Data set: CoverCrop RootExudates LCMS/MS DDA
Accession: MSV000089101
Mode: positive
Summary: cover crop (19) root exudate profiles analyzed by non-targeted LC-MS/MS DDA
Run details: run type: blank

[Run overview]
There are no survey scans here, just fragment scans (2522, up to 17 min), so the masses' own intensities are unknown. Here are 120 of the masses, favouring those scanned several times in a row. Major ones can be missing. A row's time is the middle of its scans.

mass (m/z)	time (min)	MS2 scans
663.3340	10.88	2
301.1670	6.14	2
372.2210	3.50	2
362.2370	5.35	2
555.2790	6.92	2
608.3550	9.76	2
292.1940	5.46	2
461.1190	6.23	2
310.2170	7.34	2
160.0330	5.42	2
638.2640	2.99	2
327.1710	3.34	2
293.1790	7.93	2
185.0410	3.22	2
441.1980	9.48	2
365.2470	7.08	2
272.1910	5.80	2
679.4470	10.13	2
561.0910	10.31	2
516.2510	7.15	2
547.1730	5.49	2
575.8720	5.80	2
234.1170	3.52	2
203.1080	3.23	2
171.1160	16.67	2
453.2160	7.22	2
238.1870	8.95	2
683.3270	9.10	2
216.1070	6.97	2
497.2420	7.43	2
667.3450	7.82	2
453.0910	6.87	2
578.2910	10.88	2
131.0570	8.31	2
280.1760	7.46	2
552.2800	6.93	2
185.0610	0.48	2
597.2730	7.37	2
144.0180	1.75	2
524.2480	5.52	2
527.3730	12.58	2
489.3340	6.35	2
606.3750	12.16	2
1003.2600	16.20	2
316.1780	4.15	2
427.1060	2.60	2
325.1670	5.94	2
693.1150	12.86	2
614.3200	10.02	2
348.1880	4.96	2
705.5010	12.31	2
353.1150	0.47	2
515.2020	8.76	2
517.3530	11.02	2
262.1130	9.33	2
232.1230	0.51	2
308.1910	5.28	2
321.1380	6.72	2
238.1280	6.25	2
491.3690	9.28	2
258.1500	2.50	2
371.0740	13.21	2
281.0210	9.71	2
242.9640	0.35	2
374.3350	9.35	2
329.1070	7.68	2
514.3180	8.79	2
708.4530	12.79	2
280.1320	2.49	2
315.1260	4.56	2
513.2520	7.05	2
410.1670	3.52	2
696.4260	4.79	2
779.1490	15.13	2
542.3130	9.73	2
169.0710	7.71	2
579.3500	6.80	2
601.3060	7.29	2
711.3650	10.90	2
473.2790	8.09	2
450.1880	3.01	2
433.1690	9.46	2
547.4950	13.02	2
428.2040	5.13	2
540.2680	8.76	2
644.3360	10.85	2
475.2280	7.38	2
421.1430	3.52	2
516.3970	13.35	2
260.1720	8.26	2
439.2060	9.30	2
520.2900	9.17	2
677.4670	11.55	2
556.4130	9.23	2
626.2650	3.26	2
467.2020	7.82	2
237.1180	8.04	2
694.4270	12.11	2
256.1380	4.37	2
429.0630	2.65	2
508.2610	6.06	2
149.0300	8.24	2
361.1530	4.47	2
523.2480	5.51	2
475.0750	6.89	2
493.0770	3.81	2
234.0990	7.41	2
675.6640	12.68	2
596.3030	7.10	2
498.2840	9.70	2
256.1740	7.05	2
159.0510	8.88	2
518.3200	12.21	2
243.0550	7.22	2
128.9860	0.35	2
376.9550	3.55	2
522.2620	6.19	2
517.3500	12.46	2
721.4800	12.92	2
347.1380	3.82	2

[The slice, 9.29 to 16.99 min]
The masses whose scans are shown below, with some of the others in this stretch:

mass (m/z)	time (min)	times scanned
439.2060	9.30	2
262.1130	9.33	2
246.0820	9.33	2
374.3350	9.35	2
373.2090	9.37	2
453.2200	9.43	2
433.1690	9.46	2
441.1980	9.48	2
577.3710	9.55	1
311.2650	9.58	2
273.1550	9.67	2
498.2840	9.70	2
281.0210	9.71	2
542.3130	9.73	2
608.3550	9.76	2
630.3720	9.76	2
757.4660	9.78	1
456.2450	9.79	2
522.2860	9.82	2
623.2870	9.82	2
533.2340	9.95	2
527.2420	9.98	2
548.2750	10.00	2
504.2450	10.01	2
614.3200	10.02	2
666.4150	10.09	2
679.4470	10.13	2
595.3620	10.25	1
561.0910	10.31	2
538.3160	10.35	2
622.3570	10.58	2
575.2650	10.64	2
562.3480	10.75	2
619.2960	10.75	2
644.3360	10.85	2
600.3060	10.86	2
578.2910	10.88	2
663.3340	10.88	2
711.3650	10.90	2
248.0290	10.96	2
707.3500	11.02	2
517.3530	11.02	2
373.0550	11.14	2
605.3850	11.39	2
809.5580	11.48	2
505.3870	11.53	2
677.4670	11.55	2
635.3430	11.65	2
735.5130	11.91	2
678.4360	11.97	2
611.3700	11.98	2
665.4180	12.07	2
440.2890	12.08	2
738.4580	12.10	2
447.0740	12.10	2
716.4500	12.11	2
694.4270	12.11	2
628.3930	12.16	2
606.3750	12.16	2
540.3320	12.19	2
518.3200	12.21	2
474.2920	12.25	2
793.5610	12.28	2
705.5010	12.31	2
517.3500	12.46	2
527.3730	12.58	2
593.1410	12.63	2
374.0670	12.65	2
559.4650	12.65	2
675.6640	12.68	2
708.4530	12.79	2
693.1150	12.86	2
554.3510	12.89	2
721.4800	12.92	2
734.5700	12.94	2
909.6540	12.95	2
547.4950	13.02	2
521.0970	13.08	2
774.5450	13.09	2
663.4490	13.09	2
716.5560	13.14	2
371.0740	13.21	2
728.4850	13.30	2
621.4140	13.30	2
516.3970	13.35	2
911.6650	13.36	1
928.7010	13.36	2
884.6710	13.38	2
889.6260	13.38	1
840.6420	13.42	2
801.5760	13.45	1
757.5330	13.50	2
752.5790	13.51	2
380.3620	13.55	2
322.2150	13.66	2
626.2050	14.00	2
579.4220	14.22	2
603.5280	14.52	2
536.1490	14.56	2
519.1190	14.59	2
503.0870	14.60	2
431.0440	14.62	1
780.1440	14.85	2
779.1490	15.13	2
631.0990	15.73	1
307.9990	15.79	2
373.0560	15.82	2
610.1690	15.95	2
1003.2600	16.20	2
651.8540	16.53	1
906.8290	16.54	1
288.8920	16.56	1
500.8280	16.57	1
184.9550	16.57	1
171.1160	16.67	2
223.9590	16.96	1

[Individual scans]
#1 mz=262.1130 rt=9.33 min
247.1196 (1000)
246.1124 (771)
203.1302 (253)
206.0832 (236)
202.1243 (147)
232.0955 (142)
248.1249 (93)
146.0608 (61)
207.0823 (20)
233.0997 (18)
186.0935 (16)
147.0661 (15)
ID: Likely calcium adduct ion: CaC10H24NO2S+.

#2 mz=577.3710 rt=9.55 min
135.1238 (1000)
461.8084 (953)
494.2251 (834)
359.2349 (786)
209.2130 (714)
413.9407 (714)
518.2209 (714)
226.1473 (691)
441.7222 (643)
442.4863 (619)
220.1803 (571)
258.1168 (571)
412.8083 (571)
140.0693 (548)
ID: Ion formula probably C31H54NaO8+. Another ion of the same compound would help confirm this.

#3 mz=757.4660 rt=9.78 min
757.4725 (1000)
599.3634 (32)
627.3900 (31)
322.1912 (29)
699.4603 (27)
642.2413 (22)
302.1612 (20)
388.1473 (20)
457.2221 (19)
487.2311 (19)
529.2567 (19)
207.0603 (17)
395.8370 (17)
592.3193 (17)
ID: Ion formula probably C38H70NaO13+. Another ion of the same compound would help confirm this.

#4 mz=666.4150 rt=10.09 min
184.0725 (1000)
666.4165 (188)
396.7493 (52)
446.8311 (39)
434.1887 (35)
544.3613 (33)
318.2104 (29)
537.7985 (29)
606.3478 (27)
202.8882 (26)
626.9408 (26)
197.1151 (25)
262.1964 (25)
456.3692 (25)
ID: A weak lead: PC 28:6, C36H60NO8P, [M+H]+.
Assigned peaks:
- m/z 184.0725 C5H15NO4P+
- m/z 666.4165 C36H61NO8P+ precursor

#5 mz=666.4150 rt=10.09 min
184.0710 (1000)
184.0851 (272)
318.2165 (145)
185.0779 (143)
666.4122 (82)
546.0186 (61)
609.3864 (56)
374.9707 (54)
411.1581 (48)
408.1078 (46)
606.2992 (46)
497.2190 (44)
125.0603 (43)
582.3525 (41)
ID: Ion formula probably C36H61NO8P+.

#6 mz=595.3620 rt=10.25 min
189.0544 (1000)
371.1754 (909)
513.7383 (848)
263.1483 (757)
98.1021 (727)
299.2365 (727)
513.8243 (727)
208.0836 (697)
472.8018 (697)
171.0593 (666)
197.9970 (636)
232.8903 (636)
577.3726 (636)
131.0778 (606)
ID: Ion formula probably C34H52NaO7+. Another ion of the same compound would help confirm this.

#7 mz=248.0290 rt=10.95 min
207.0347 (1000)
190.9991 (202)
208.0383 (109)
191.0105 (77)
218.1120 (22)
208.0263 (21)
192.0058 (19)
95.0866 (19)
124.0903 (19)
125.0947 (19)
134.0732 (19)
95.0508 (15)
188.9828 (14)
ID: Reads as siloxane background ion.

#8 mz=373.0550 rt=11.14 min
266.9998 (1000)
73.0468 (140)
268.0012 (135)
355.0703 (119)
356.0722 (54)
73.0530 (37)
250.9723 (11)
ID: Reads as siloxane background ion.

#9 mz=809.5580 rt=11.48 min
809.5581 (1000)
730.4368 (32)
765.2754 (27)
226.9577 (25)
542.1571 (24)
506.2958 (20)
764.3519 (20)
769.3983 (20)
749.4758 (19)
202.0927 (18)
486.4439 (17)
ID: Composition C40H82NaO14+; not identified further. Another ion of the same compound would help confirm this.

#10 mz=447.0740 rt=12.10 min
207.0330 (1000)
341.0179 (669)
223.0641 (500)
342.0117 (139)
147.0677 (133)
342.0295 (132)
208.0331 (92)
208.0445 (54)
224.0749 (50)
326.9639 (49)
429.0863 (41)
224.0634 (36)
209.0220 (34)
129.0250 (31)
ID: Reads as siloxane background ion.

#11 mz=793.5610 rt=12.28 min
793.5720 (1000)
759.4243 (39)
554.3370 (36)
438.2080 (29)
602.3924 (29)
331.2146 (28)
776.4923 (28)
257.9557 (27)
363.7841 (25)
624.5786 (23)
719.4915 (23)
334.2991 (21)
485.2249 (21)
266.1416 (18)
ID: Ion formula probably C40H82NaO13+. Another ion of the same compound would help confirm this.

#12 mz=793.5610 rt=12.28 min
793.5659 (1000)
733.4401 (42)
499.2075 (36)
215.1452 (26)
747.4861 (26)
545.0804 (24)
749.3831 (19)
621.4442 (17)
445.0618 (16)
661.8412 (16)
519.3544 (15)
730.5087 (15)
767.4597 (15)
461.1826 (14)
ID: Composition C40H82NaO13+; not identified further. Another ion of the same compound would help confirm this.

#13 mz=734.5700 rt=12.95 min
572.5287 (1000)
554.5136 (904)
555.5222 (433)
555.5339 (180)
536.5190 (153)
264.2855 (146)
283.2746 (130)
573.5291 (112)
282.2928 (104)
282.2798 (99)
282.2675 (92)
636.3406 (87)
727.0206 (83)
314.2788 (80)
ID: Ion formula probably C40H81NO8P+.
Assigned peaks:
- m/z 282.2798 C18H36NO+
- m/z 536.5190 C38H66N+
- m/z 554.5136 C34H68NO4+
- m/z 555.5339 C35H71O4+

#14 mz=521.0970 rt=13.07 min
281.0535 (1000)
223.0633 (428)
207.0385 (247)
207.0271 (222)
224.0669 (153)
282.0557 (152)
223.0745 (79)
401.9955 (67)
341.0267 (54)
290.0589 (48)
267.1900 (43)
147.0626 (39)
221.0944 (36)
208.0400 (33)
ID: Reads as siloxane background ion.

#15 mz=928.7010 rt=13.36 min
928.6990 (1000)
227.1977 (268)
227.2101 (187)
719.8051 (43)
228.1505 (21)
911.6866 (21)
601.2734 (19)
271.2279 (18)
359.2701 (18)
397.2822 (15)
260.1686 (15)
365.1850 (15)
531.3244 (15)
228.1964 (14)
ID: Ion formula probably C48H98NO15+. This scan alone may not settle the call.

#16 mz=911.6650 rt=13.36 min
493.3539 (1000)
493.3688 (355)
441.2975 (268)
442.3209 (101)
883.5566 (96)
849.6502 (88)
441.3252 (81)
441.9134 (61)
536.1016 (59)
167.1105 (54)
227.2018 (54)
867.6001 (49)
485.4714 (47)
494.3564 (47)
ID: Ion formula probably C48H95O15+. Another ion of the same compound would help confirm this.
Assigned peaks:
- m/z 227.2018 C14H27O2+
- m/z 441.2975 C28H41O4+
- m/z 441.3252 C25H45O6+
- m/z 485.4714 C34H61O+
- m/z 493.3539 C29H49O6+
- m/z 867.6001 C45H87O15+ loss of C3H8

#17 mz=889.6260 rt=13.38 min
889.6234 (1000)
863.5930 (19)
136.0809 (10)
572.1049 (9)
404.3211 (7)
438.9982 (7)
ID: Ion formula probably C46H90NaO14+. Another ion of the same compound would help confirm this.

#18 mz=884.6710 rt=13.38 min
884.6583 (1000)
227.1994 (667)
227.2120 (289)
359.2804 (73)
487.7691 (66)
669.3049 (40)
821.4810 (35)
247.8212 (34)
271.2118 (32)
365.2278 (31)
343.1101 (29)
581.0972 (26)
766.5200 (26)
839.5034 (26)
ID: Likely CCCCCCCCCCCC(=O)OCCOCCOCCOCCOCCOCCOCCOCCOCCOCCOCCOC(=O)CCCCCCCCCCC or a close isomer (C46H90O14, [M+NH4]+). This scan alone may not settle the call.
Assigned peaks:
- m/z 227.1994 C14H27O2+
- m/z 359.2804 C20H39O5+
- m/z 365.2278 C28H29+
- m/z 884.6583 C46H94NO14+ precursor

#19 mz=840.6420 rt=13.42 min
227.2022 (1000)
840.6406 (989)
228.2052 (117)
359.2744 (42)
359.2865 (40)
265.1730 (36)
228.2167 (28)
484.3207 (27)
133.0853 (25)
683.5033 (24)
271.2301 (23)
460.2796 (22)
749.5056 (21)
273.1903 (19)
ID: Likely CCCCCCCCCCCC(=O)OCCOCCOCCOCCOCCOCCOCCOCCOCCOCCOC(=O)CCCCCCCCCCC or a close isomer (C44H86O13, [M+NH4]+).
Assigned peaks:
- m/z 227.2022 C14H27O2+
- m/z 359.2744 C27H35+
- m/z 840.6406 C44H90NO13+ precursor

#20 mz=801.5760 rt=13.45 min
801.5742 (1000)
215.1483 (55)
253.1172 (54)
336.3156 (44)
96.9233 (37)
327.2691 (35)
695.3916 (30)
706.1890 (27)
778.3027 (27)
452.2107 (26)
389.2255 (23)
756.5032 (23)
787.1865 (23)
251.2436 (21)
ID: Ion formula probably C42H82NaO12+. Another ion of the same compound would help confirm this.

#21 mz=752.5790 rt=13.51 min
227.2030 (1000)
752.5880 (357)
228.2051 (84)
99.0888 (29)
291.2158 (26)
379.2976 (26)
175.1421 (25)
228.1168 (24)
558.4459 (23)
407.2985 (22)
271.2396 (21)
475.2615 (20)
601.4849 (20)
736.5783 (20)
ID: Ion formula probably C40H82NO11+. Some main peaks are unassigned, so the spectrum may be mixed.

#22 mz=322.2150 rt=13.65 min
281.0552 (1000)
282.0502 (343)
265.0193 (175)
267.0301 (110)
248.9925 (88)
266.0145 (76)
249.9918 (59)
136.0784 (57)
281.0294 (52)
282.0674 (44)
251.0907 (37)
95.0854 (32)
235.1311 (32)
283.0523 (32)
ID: Reads as siloxane background ion.

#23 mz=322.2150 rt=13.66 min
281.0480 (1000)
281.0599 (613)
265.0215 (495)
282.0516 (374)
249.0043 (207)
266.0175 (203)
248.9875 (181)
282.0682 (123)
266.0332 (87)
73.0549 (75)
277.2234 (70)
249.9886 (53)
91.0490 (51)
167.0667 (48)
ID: Reads as siloxane background ion.

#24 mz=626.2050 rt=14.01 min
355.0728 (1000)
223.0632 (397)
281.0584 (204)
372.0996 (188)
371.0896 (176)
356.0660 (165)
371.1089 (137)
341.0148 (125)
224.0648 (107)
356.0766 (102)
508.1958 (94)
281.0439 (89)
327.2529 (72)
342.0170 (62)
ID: Ion formula probably C28H36NO15+.
Assigned peaks:
- m/z 281.0439 C16H9O5+
- m/z 341.0148 C13H9O11+
- m/z 356.0660 C7H18NO15+
- m/z 371.1089 C20H19O7+

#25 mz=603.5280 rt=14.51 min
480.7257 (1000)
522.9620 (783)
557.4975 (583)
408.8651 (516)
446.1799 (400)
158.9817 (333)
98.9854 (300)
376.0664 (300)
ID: Reads as inorganic or metal-containing ion.

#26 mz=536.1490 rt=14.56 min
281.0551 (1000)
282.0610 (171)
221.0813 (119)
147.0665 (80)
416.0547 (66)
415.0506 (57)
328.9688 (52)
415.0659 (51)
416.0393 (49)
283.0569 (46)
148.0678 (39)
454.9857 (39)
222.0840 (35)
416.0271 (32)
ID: Reads as siloxane background ion. This scan alone may not settle the call.

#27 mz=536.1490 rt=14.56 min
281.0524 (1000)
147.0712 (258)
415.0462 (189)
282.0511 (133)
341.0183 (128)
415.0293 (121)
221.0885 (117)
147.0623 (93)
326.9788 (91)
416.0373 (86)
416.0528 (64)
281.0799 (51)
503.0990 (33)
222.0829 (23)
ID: Reads as siloxane background ion.

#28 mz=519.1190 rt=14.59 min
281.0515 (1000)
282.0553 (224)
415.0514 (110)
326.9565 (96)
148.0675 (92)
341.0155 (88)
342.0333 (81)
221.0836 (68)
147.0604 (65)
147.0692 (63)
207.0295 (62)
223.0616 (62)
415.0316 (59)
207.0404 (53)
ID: Reads as siloxane background ion. This scan alone may not settle the call.

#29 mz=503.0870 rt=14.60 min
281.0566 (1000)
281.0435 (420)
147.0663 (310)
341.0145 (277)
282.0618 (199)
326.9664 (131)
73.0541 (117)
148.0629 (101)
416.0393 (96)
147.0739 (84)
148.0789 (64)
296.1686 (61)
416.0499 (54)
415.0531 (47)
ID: Reads as siloxane background ion. This scan alone may not settle the call.

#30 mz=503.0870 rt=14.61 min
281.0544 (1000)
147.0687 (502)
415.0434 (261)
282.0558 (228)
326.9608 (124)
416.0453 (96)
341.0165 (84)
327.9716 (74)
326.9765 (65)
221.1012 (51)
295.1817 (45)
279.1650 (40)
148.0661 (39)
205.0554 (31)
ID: Reads as siloxane background ion.

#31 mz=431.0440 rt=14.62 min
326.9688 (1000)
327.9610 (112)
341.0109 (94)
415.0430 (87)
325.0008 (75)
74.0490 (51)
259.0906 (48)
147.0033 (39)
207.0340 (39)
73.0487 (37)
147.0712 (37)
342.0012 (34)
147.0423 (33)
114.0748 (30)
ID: Reads as inorganic or metal-containing ion. This scan alone may not settle the call.

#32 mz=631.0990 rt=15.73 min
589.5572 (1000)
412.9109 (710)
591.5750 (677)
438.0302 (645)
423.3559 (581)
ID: Reads as inorganic or metal-containing ion.

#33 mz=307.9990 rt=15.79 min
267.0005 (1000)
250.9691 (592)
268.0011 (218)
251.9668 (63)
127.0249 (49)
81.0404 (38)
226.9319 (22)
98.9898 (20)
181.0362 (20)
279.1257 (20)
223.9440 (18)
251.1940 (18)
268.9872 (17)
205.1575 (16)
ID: Reads as siloxane background ion.

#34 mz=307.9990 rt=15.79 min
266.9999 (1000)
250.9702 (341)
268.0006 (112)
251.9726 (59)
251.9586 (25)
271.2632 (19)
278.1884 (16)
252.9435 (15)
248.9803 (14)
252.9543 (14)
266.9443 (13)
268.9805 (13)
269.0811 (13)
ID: Reads as siloxane background ion.

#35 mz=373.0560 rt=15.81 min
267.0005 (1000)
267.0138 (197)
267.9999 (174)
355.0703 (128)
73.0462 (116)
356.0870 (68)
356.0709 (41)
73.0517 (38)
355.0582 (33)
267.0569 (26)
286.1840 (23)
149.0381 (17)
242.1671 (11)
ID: Reads as siloxane background ion.

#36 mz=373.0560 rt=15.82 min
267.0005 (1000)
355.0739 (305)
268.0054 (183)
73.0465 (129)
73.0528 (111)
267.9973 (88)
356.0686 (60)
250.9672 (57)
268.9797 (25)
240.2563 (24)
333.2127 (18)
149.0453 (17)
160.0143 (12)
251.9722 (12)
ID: Reads as siloxane background ion.

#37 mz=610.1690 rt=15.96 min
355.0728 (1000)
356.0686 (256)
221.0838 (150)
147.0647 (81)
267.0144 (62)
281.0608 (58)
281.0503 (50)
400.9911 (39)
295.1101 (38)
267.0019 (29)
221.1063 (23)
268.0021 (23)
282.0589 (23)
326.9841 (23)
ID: Reads as siloxane background ion. This scan alone may not settle the call.

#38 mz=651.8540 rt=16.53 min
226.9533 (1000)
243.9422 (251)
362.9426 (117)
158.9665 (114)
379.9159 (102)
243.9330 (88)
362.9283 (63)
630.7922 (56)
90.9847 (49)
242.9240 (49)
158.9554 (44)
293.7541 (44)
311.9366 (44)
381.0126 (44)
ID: Reads as inorganic or metal-containing ion.

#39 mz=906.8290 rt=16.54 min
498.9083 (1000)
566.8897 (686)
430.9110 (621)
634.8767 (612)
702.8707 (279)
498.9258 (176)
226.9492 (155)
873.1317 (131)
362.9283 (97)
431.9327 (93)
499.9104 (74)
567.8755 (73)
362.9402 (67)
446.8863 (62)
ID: Reads as salt cluster ion.

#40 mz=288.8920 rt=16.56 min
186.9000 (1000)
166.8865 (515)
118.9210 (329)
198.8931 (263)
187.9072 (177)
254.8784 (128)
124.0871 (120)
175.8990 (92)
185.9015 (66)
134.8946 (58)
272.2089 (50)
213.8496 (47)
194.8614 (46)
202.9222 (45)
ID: Reads as inorganic or metal-containing ion.

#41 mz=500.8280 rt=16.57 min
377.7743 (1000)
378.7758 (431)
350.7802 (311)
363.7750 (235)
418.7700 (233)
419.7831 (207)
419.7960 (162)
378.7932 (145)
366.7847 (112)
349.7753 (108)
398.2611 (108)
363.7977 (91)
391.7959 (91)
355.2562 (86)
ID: Reads as inorganic or metal-containing ion.

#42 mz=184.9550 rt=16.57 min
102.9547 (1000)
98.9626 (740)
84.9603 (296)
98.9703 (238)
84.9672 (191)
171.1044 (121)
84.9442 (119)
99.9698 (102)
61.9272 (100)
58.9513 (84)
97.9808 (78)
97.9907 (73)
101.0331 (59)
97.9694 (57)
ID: Reads as inorganic or metal-containing ion.

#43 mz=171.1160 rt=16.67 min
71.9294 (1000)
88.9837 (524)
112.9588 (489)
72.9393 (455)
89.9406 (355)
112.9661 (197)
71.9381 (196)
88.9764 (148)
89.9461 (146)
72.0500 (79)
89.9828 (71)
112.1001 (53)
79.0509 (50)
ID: Reads as inorganic or metal-containing ion.

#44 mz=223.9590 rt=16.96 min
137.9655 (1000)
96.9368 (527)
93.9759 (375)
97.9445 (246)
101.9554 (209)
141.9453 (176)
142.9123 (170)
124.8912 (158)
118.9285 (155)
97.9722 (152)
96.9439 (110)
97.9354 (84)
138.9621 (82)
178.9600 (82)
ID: Reads as inorganic or metal-containing ion. This scan alone may not settle the call.

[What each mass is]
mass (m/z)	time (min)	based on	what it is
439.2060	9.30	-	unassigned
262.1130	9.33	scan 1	probably a calcium adduct ion
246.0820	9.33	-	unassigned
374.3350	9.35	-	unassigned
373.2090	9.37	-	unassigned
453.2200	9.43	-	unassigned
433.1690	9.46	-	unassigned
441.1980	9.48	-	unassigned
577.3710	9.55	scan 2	tentatively C31H54NaO8+
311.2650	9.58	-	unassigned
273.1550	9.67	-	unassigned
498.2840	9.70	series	probably an ethoxylated polymer, in a series with steps of C2H4O
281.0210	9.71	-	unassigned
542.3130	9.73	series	probably an ethoxylated polymer, in a series with steps of C2H4O
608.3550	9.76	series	probably an ethoxylated polymer, in a series with steps of C2H4O
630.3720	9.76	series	probably an ethoxylated polymer, in a series with steps of C2H4O
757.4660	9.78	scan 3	tentatively C38H70NaO13+
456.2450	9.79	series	probably an ethoxylated polymer, in a series with steps of C2H4O
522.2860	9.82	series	probably an ethoxylated polymer, in a series with steps of C2H4O
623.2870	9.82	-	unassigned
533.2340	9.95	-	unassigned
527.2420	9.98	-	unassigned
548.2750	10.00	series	probably an ethoxylated polymer, in a series with steps of C2H4O
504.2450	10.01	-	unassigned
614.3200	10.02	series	probably an ethoxylated polymer, in a series with steps of C2H4O
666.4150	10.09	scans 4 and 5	tentatively PC 28:6, C36H60NO8P [M+H]+
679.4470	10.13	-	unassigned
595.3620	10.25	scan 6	tentatively C34H52NaO7+
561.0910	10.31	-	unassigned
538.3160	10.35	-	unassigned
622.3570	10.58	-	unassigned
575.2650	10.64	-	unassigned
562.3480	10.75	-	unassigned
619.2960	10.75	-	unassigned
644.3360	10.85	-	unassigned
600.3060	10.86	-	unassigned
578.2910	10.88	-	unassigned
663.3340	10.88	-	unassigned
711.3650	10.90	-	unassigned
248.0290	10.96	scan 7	probably a siloxane background ion
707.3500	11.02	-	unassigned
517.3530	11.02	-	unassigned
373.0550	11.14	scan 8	probably a siloxane background ion
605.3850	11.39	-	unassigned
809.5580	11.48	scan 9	probably C40H82NaO14+
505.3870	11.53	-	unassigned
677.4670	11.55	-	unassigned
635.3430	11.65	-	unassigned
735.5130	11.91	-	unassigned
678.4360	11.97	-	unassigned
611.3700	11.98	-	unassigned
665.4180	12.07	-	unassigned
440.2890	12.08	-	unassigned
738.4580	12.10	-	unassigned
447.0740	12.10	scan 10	probably a siloxane background ion
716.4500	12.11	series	probably an ethoxylated polymer, in a series with steps of C2H4O
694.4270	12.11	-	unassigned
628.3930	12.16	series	probably an ethoxylated polymer, in a series with steps of C2H4O
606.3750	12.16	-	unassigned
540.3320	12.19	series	probably an ethoxylated polymer, in a series with steps of C2H4O
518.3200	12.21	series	probably an ethoxylated polymer, in a series with steps of C2H4O
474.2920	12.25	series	probably an ethoxylated polymer, in a series with steps of C2H4O
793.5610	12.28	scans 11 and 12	tentatively C40H82NaO13+
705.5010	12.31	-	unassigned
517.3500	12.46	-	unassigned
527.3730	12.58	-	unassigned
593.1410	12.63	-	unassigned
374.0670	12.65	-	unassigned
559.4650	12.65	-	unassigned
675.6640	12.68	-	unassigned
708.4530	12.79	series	probably an ethoxylated polymer, in a series with steps of C2H4O
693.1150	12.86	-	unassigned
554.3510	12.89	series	probably an ethoxylated polymer, in a series with steps of C2H4O
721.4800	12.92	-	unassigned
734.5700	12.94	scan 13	tentatively C40H81NO8P+
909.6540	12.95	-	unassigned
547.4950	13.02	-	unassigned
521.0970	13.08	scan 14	probably a siloxane background ion
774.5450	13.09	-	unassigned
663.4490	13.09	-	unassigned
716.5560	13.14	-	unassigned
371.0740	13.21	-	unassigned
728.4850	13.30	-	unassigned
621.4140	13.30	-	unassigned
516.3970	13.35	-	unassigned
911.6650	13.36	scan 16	tentatively C48H95O15+
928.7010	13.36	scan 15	tentatively C48H98NO15+
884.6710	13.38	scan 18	likely CCCCCCCCCCCC(=O)OCCOCCOCCOCCOCCOCCOCCOCCOCCOCCOCCOC(=O)CCCCCCCCCCC or an isomer, C46H90O14 [M+NH4]+, usually a lab contaminant
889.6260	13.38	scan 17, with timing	probably [M+Na]+ of the molecule that gives 884.6710 (C46H90O14), usually a lab contaminant
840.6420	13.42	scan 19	likely CCCCCCCCCCCC(=O)OCCOCCOCCOCCOCCOCCOCCOCCOCCOCCOC(=O)CCCCCCCCCCC or an isomer, C44H86O13 [M+NH4]+, usually a lab contaminant
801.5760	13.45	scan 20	tentatively C42H82NaO12+
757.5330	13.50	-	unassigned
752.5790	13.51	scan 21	tentatively C40H82NO11+ (the spectrum may be mixed)
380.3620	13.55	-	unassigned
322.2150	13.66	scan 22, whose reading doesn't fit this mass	unassigned
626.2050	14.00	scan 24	tentatively C28H36NO15+
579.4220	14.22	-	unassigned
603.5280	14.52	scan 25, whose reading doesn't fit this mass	unassigned
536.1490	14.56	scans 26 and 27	probably a siloxane background ion
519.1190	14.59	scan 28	probably a siloxane background ion
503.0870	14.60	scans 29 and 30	probably a siloxane background ion
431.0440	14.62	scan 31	probably an inorganic or metal-containing ion
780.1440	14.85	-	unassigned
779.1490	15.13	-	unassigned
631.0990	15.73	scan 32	probably an inorganic or metal-containing ion
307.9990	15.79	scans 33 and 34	probably a siloxane background ion
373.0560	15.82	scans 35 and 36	probably a siloxane background ion
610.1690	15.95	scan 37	probably a siloxane background ion
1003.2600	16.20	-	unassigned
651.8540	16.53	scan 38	probably an inorganic or metal-containing ion
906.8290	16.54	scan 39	probably a salt cluster ion
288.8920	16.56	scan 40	probably an inorganic or metal-containing ion
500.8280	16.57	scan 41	probably an inorganic or metal-containing ion
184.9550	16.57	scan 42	probably an inorganic or metal-containing ion
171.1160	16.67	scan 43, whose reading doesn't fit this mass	unassigned
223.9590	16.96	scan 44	probably an inorganic or metal-containing ion

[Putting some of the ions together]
- At 13.38 min, 2 masses probably come from one molecule, likely CCCCCCCCCCCC(=O)OCCOCCOCCOCCOCCOCCOCCOCCOCCOCCOCCOC(=O)CCCCCCCCCCC or an isomer (C46H90O14), usually a lab contaminant: 884.6710 [M+NH4]+ and 889.6260 [M+Na]+.